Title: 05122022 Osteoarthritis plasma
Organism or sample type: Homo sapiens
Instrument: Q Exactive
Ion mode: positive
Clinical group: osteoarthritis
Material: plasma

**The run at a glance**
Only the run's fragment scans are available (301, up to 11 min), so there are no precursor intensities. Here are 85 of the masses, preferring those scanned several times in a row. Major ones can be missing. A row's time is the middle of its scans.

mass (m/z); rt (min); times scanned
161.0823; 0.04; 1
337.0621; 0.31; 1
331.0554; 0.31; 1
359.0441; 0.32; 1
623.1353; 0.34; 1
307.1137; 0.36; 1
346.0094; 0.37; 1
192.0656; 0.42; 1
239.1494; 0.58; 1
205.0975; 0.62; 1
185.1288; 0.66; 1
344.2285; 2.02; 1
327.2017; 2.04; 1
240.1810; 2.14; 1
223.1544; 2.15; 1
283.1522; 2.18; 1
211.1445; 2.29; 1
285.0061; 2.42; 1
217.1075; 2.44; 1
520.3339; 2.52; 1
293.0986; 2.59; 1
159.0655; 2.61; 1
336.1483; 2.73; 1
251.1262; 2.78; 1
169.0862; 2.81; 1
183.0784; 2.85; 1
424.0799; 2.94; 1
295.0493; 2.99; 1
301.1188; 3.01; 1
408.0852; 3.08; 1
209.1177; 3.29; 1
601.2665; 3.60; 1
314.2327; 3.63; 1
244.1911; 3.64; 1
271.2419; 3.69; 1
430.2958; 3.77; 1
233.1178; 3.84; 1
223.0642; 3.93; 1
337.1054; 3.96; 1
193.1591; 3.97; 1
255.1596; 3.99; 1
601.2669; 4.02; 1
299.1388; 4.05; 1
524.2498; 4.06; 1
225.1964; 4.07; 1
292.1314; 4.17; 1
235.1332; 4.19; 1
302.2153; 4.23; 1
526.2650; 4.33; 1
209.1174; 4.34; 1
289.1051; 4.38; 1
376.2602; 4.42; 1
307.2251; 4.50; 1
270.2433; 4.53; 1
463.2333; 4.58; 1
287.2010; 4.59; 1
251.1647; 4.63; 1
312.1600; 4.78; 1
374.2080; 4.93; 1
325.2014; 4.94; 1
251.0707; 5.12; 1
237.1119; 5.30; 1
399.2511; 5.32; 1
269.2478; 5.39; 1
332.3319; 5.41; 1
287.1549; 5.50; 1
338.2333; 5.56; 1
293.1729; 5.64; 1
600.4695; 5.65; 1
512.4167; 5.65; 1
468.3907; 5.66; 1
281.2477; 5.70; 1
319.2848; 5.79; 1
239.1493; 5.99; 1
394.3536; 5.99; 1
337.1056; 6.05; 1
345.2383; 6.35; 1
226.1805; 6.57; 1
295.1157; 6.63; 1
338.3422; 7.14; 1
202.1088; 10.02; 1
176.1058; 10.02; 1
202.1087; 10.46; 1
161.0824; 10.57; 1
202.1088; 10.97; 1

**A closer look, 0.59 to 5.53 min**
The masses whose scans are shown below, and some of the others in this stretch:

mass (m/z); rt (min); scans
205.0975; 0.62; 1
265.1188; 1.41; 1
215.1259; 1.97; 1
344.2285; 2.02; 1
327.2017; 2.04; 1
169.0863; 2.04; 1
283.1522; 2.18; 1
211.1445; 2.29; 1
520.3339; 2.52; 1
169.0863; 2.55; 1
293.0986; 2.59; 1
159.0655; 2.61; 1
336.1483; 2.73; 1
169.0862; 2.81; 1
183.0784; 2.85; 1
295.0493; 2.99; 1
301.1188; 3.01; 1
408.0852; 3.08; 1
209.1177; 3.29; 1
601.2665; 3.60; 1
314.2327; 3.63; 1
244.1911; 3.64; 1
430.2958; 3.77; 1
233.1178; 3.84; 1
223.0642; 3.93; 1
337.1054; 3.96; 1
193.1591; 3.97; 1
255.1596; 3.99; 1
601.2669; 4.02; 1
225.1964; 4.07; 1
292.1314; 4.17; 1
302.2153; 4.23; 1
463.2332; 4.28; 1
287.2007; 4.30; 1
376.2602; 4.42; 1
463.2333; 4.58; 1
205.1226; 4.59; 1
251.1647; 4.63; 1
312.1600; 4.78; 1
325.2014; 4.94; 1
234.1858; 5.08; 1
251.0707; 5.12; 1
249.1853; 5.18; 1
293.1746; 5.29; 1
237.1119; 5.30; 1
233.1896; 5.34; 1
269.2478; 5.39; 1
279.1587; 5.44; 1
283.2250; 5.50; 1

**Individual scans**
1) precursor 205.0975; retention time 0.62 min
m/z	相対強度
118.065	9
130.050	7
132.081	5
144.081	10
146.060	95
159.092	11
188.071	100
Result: [M+H]+, C11H12N2O2, NC(Cc1c[nH]c2ccccc12)C(=O)O, Tryptophan [level 2] Ambiguous: O=C(O)CNCc1c[nH]c2ccccc12 fits too.
Fragment ions: m/z 118.065 C8H8N+ (C3H5NO2 lost) | m/z 132.081 C9H10N+ (C2H3NO2 lost) | m/z 144.081 C10H10N+ (CH3NO2 lost) | m/z 146.060 C9H8NO+ (C2H5NO lost) | m/z 159.092 C10H11N2+ (CH2O2 lost) | m/z 188.071 C11H10NO2+ (NH3 lost)

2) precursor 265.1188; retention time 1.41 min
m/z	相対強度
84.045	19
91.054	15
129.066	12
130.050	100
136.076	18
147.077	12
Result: Putatively Phenylacetylglutamine (C13H16N2O4, [M+H]+): C(O)(Cc1ccccc1)=NC(CCC(=N)O)C(=O)O.
Fragment ions: m/z 84.045 C4H6NO+ | m/z 91.054 C7H7+ benzyl/tropylium | m/z 129.066 C5H9N2O2+ | m/z 130.050 C5H8NO3+ from *C(CCC(=N)O)C(=O)O | m/z 136.076 C8H10NO+ from *N=C(O)Cc1ccccc1 | m/z 147.077 C5H11N2O3+

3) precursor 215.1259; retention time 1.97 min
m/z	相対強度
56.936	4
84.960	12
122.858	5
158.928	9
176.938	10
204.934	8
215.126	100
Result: Likely inorganic or metal-containing ion.

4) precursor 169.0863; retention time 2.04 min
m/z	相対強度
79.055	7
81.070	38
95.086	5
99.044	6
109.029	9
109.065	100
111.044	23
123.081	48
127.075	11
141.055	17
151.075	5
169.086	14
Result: Likely formula C9H12O3 ([M+H]+, ion C9H13O3+).
Structure candidates for C9H12O3 [M+H]+, most likely first: 24% 3-methyl-2-(3-oxobutyl)-2H-furan-5-one, CC(=O)CCC1OC(=O)C=C1C | 8% CC(=O)CCC1=C(C)COC1=O (in silico) | 5% 3,5-dimethyl-5-(2-oxopropyl)furan-2-one, CC(=O)CC1(C)C=C(C)C(=O)O1 | 3% 2-(3-oxobutyl)cyclopentane-1,3-dione, CC(=O)CCC1C(=O)CCC1=O | 60% none of these
Fragment ions: m/z 79.055 C6H7+ (C3H6O3 lost) | m/z 81.070 C6H9+ (C3H4O3 lost) | m/z 95.086 C7H11+ (C2H2O3 lost) | m/z 99.044 C5H7O2+ (C4H6O lost) | m/z 109.029 C6H5O2+ (C3H8O lost) | m/z 109.065 C7H9O+ (C2H4O2 lost) | m/z 111.044 C6H7O2+ (C3H6O lost) | m/z 123.081 C8H11O+ (CH2O2 lost) | m/z 127.075 C7H11O2+ (C2H2O lost) | m/z 141.055 C7H9O3+ (C2H4 lost) | m/z 151.075 C9H11O2+ (H2O lost) | m/z 169.086 C9H13O3+ precursor

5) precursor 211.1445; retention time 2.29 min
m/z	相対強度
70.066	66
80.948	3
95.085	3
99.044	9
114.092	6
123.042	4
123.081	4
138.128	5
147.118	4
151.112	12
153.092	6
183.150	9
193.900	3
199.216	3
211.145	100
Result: [M+H]+ of C11H18N2O2; probably Cyclo(proline-leucine), CC(C)CC1NC(=O)C2CCCN2C1=O or a near isomer. Class: Carboxylic acids and derivatives.
Fragment ions: m/z 70.066 C4H8N+ | m/z 95.085 C7H11+ | m/z 99.044 C5H7O2+ | m/z 114.092 C6H12NO+ (C5H7NO lost) | m/z 123.081 C8H11O+ (C3H8N2O lost) | m/z 138.128 C9H16N+ (C2H3NO2 lost) | m/z 151.112 C10H15O+ (CH4N2O lost) | m/z 153.092 C9H13O2+ (C2H6N2 lost) | m/z 183.150 C10H19N2O+ (CO lost) | m/z 211.145 C11H19N2O2+ precursor

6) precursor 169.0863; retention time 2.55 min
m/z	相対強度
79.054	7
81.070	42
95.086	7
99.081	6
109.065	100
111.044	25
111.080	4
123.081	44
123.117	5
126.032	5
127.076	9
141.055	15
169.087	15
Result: Likely formula C9H12O3 ([M+H]+, ion C9H13O3+).
Structure candidates for C9H12O3 [M+H]+, most likely first: 24% 3-methyl-2-(3-oxobutyl)-2H-furan-5-one, CC(=O)CCC1OC(=O)C=C1C | 8% CC(=O)CCC1=C(C)COC1=O (in silico) | 5% 3,5-dimethyl-5-(2-oxopropyl)furan-2-one, CC(=O)CC1(C)C=C(C)C(=O)O1 | 3% 2-(3-oxobutyl)cyclopentane-1,3-dione, CC(=O)CCC1C(=O)CCC1=O | 60% none of these
Fragment ions: m/z 79.054 C6H7+ (C3H6O3 lost) | m/z 81.070 C6H9+ (C3H4O3 lost) | m/z 95.086 C7H11+ (C2H2O3 lost) | m/z 99.081 C6H11O+ (C3H2O2 lost) | m/z 109.065 C7H9O+ (C2H4O2 lost) | m/z 111.044 C6H7O2+ (C3H6O lost) | m/z 111.080 C7H11O+ (C2H2O2 lost) | m/z 123.081 C8H11O+ (CH2O2 lost) | m/z 127.076 C7H11O2+ (C2H2O lost) | m/z 141.055 C7H9O3+ (C2H4 lost) | m/z 169.087 C9H13O3+ precursor

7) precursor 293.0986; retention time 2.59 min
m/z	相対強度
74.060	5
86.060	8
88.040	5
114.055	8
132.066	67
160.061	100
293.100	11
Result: [M+H]+, C10H16N2O8, O=C(O)CN(CCN(CC(=O)O)CC(=O)O)CC(=O)O, EDTA [level 2]. Belongs to Organic acids and derivatives / Carboxylic acids and derivatives.
Fragment ions: m/z 74.060 C3H8NO+ | m/z 86.060 C4H8NO+ | m/z 88.040 C3H6NO2+ | m/z 114.055 C5H8NO2+ | m/z 132.066 C5H10NO3+ | m/z 160.061 C6H10NO4+ from *CCN(CC(=O)O)CC(=O)O | m/z 293.100 C10H17N2O8+ precursor

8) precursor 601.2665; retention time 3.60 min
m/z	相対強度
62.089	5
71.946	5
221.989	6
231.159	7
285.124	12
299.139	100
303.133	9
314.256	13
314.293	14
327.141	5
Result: Likely formula C33H36N4O7 ([M+H]+, ion C33H37N4O7+).
Fragment ions: m/z 231.159 C12H23O4+ | m/z 285.124 C16H17N2O3+ | m/z 299.139 C17H19N2O3+ | m/z 303.133 C16H19N2O4+

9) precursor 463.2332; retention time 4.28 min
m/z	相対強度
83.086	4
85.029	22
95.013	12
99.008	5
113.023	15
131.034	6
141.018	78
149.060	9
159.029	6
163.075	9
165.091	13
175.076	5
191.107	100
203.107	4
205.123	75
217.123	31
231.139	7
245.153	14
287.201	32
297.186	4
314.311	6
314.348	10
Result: Ion formula C25H35O8+; adduct and structure open.
Fragment ions: m/z 83.086 C6H11+ | m/z 85.029 C4H5O2+ | m/z 95.013 C5H3O2+ | m/z 99.008 C4H3O3+ | m/z 113.023 C5H5O3+ | m/z 131.034 C5H7O4+ | m/z 141.018 C6H5O4+ | m/z 149.060 C9H9O2+ | m/z 159.029 C6H7O5+ | m/z 163.075 C10H11O2+ | m/z 165.091 C10H13O2+ | m/z 175.076 C11H11O2+ | m/z 191.107 C12H15O2+ | m/z 203.107 C13H15O2+ | m/z 205.123 C13H17O2+ | m/z 217.123 C14H17O2+ | m/z 231.139 C15H19O2+ | m/z 245.153 C16H21O2+ | m/z 287.201 C19H27O2+ | m/z 297.186 C20H25O2+

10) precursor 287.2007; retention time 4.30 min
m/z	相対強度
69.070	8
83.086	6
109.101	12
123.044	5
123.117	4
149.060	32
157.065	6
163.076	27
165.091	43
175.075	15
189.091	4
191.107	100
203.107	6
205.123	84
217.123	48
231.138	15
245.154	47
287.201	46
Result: Ion formula C19H27O2+; adduct and structure open.
Fragment ions: m/z 69.070 C5H9+ | m/z 83.086 C6H11+ | m/z 109.101 C8H13+ | m/z 123.044 C7H7O2+ | m/z 123.117 C9H15+ | m/z 149.060 C9H9O2+ | m/z 157.065 C11H9O+ | m/z 163.076 C10H11O2+ | m/z 165.091 C10H13O2+ | m/z 175.075 C11H11O2+ | m/z 189.091 C12H13O2+ (C7H14 lost) | m/z 191.107 C12H15O2+ (C7H12 lost) | m/z 203.107 C13H15O2+ (C6H12 lost) | m/z 205.123 C13H17O2+ (C6H10 lost) | m/z 217.123 C14H17O2+ (C5H10 lost) | m/z 231.138 C15H19O2+ (C4H8 lost) | m/z 245.154 C16H21O2+ (C3H6 lost) | m/z 287.201 C19H27O2+ precursor

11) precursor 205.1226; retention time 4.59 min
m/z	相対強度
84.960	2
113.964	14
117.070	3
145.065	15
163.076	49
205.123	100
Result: Tentative composition C13H17O2+. Possibly formed in the source.
Fragment ions: m/z 117.070 C9H9+ (C4H8O2 lost) | m/z 145.065 C10H9O+ (C3H8O lost) | m/z 163.076 C10H11O2+ (C3H6 lost) | m/z 205.123 C13H17O2+ precursor

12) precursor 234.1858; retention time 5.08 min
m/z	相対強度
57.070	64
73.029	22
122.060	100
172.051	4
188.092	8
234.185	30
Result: Likely formula C15H23NO ([M+H]+, ion C15H24NO+).
Fragment ions: m/z 57.070 C4H9+ | m/z 122.060 C7H8NO+ | m/z 234.185 C15H24NO+ precursor

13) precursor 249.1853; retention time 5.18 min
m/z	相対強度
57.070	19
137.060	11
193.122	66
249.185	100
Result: Likely 3',5'-Bis(tert-butyl)-4'-hydroxyacetophenone, CC(=O)c1cc(C(C)(C)C)c(O)c(C(C)(C)C)c1 (C16H24O2, [M+H]+).
Structure candidates for C16H24O2 [M+H]+, most likely first: 76% 3',5'-Bis(tert-butyl)-4'-hydroxyacetophenone, CC(=O)c1cc(C(C)(C)C)c(O)c(C(C)(C)C)c1 | 3% 1-(3,5-ditert-butyl-2-hydroxyphenyl)ethanone, CC(=O)c1cc(C(C)(C)C)cc(C(C)(C)C)c1O | 3% 7-tert-butyl-2,2,8-trimethyl-3,4-dihydrochromen-6-ol, Cc1c2c(cc(O)c1C(C)(C)C)CCC(C)(C)O2 | 18% none of these
Fragment ions: m/z 57.070 C4H9+ from *C(C)(C)C | m/z 137.060 C8H9O2+ | m/z 193.122 C12H17O2+ from *c1cc(C(C)=O)cc(C(C)(C)C)c1O | m/z 249.185 C16H25O2+ precursor

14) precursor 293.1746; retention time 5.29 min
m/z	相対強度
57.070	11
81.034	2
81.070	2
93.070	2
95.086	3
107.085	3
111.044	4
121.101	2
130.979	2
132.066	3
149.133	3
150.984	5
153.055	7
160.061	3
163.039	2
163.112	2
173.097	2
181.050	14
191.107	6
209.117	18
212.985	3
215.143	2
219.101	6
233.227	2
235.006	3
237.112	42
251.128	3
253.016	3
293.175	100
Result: Likely formula C17H24O4 ([M+H]+, ion C17H25O4+). This scan alone may not settle the call.
Fragment ions: m/z 57.070 C4H9+ | m/z 81.034 C5H5O+ | m/z 81.070 C6H9+ | m/z 93.070 C7H9+ | m/z 95.086 C7H11+ | m/z 107.085 C8H11+ | m/z 111.044 C6H7O2+ | m/z 121.101 C9H13+ | m/z 149.133 C11H17+ | m/z 153.055 C8H9O3+ | m/z 163.039 C9H7O3+ | m/z 163.112 C11H15O+ | m/z 173.097 C12H13O+ | m/z 181.050 C9H9O4+ | m/z 191.107 C12H15O2+ | m/z 209.117 C12H17O3+ (C5H8O lost) | m/z 215.143 C15H19O+ (C2H6O3 lost) | m/z 219.101 C13H15O3+ (C4H10O lost) | m/z 237.112 C13H17O4+ (C4H8 lost) | m/z 251.128 C14H19O4+ (C3H6 lost) | m/z 293.175 C17H25O4+ precursor

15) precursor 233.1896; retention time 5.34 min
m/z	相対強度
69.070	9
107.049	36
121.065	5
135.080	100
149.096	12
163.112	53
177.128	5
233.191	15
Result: Ion formula C16H25O+; adduct and structure open.
Fragment ions: m/z 69.070 C5H9+ | m/z 107.049 C7H7O+ | m/z 121.065 C8H9O+ | m/z 135.080 C9H11O+ (C7H14 lost) | m/z 149.096 C10H13O+ (C6H12 lost) | m/z 163.112 C11H15O+ (C5H10 lost) | m/z 177.128 C12H17O+ (C4H8 lost) | m/z 233.191 C16H25O+ precursor

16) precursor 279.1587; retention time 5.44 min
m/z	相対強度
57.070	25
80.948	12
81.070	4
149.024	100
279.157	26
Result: Tentatively Dibutyl phthalate, CCCCOC(=O)c1ccccc1C(=O)OCCCC or a related isomer (C16H22O4, [M+H]+). Class: Benzene and substituted derivatives.
Fragment ions: m/z 57.070 C4H9+ | m/z 81.070 C6H9+ | m/z 149.024 C8H5O3+ | m/z 279.157 C16H23O4+ precursor

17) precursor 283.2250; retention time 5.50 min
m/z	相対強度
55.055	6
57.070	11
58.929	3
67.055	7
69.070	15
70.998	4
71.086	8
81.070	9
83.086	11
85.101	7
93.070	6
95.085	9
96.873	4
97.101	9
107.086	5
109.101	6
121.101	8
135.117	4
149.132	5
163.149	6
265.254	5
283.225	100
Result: Tentative formulas, best first: C15H32NaO3+, score 0.08. By mass alone: 149.132 C11H17+, 109.101 C8H13+, 97.101 C7H13+, 95.085 C7H11+, 93.070 C7H9+, 85.101 C6H13+, 83.086 C6H11+, 81.070 C6H9+, 71.086 C5H11+, 69.070 C5H9+, 67.055 C5H7+, 57.070 C4H9+, 55.055 C4H7+.

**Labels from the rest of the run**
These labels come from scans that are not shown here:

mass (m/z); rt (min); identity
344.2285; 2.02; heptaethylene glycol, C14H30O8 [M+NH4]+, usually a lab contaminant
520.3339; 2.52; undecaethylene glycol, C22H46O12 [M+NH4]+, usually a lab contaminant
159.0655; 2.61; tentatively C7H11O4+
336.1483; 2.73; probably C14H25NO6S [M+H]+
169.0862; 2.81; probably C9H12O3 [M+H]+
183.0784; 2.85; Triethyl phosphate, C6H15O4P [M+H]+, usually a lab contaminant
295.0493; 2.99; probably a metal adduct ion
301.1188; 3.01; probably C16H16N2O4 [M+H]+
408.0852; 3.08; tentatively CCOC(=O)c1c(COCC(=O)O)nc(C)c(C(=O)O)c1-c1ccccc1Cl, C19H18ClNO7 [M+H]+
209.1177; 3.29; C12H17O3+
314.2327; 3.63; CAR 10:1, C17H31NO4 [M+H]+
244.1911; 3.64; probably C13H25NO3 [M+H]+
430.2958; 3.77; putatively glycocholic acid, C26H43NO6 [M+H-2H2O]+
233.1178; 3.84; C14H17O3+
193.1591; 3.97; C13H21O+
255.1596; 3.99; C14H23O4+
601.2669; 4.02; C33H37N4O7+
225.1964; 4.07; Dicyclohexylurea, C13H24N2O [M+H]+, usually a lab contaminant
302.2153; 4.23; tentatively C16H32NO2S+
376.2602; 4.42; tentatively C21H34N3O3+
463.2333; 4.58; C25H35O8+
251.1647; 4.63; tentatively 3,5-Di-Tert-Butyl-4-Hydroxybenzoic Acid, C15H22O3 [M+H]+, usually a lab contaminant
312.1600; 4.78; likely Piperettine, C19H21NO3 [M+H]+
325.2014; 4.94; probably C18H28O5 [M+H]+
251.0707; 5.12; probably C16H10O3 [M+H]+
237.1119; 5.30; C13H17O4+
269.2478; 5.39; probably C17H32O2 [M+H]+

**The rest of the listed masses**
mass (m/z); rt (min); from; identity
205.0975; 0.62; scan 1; putatively Tryptophan or an isomer, C11H12N2O2 [M+H]+
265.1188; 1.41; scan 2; putatively Phenylacetylglutamine, C13H16N2O4 [M+H]+
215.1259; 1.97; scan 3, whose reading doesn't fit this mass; unlabelled
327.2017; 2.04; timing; probably [M+H]+ of the molecule that gives 344.2285 (heptaethylene glycol), usually a lab contaminant
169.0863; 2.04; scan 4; probably C9H12O3 [M+H]+
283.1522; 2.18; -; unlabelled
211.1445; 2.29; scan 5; likely Cyclo(proline-leucine) or an isomer, C11H18N2O2 [M+H]+
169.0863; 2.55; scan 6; probably C9H12O3 [M+H]+
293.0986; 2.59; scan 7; putatively EDTA, C10H16N2O8 [M+H]+, usually a lab contaminant
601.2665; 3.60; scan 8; probably C33H36N4O7 [M+H]+
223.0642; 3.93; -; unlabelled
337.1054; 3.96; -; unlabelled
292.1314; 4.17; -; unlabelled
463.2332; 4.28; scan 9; C25H35O8+
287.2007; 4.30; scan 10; C19H27O2+
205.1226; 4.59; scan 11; tentatively C13H17O2+
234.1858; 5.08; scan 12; probably C15H23NO [M+H]+
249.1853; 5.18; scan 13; likely 3',5'-Bis(tert-butyl)-4'-hydroxyacetophenone, C16H24O2 [M+H]+, usually a lab contaminant
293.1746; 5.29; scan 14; probably C17H24O4 [M+H]+
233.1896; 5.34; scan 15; C16H25O+
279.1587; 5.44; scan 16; tentatively Dibutyl phthalate or an isomer, C16H22O4 [M+H]+, usually a lab contaminant
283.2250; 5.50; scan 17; unlabelled

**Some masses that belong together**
- At 2.02 min, 2 masses probably come from one molecule, heptaethylene glycol (C14H30O8), usually a lab contaminant: 344.2285 [M+NH4]+ and 327.2017 [M+H]+.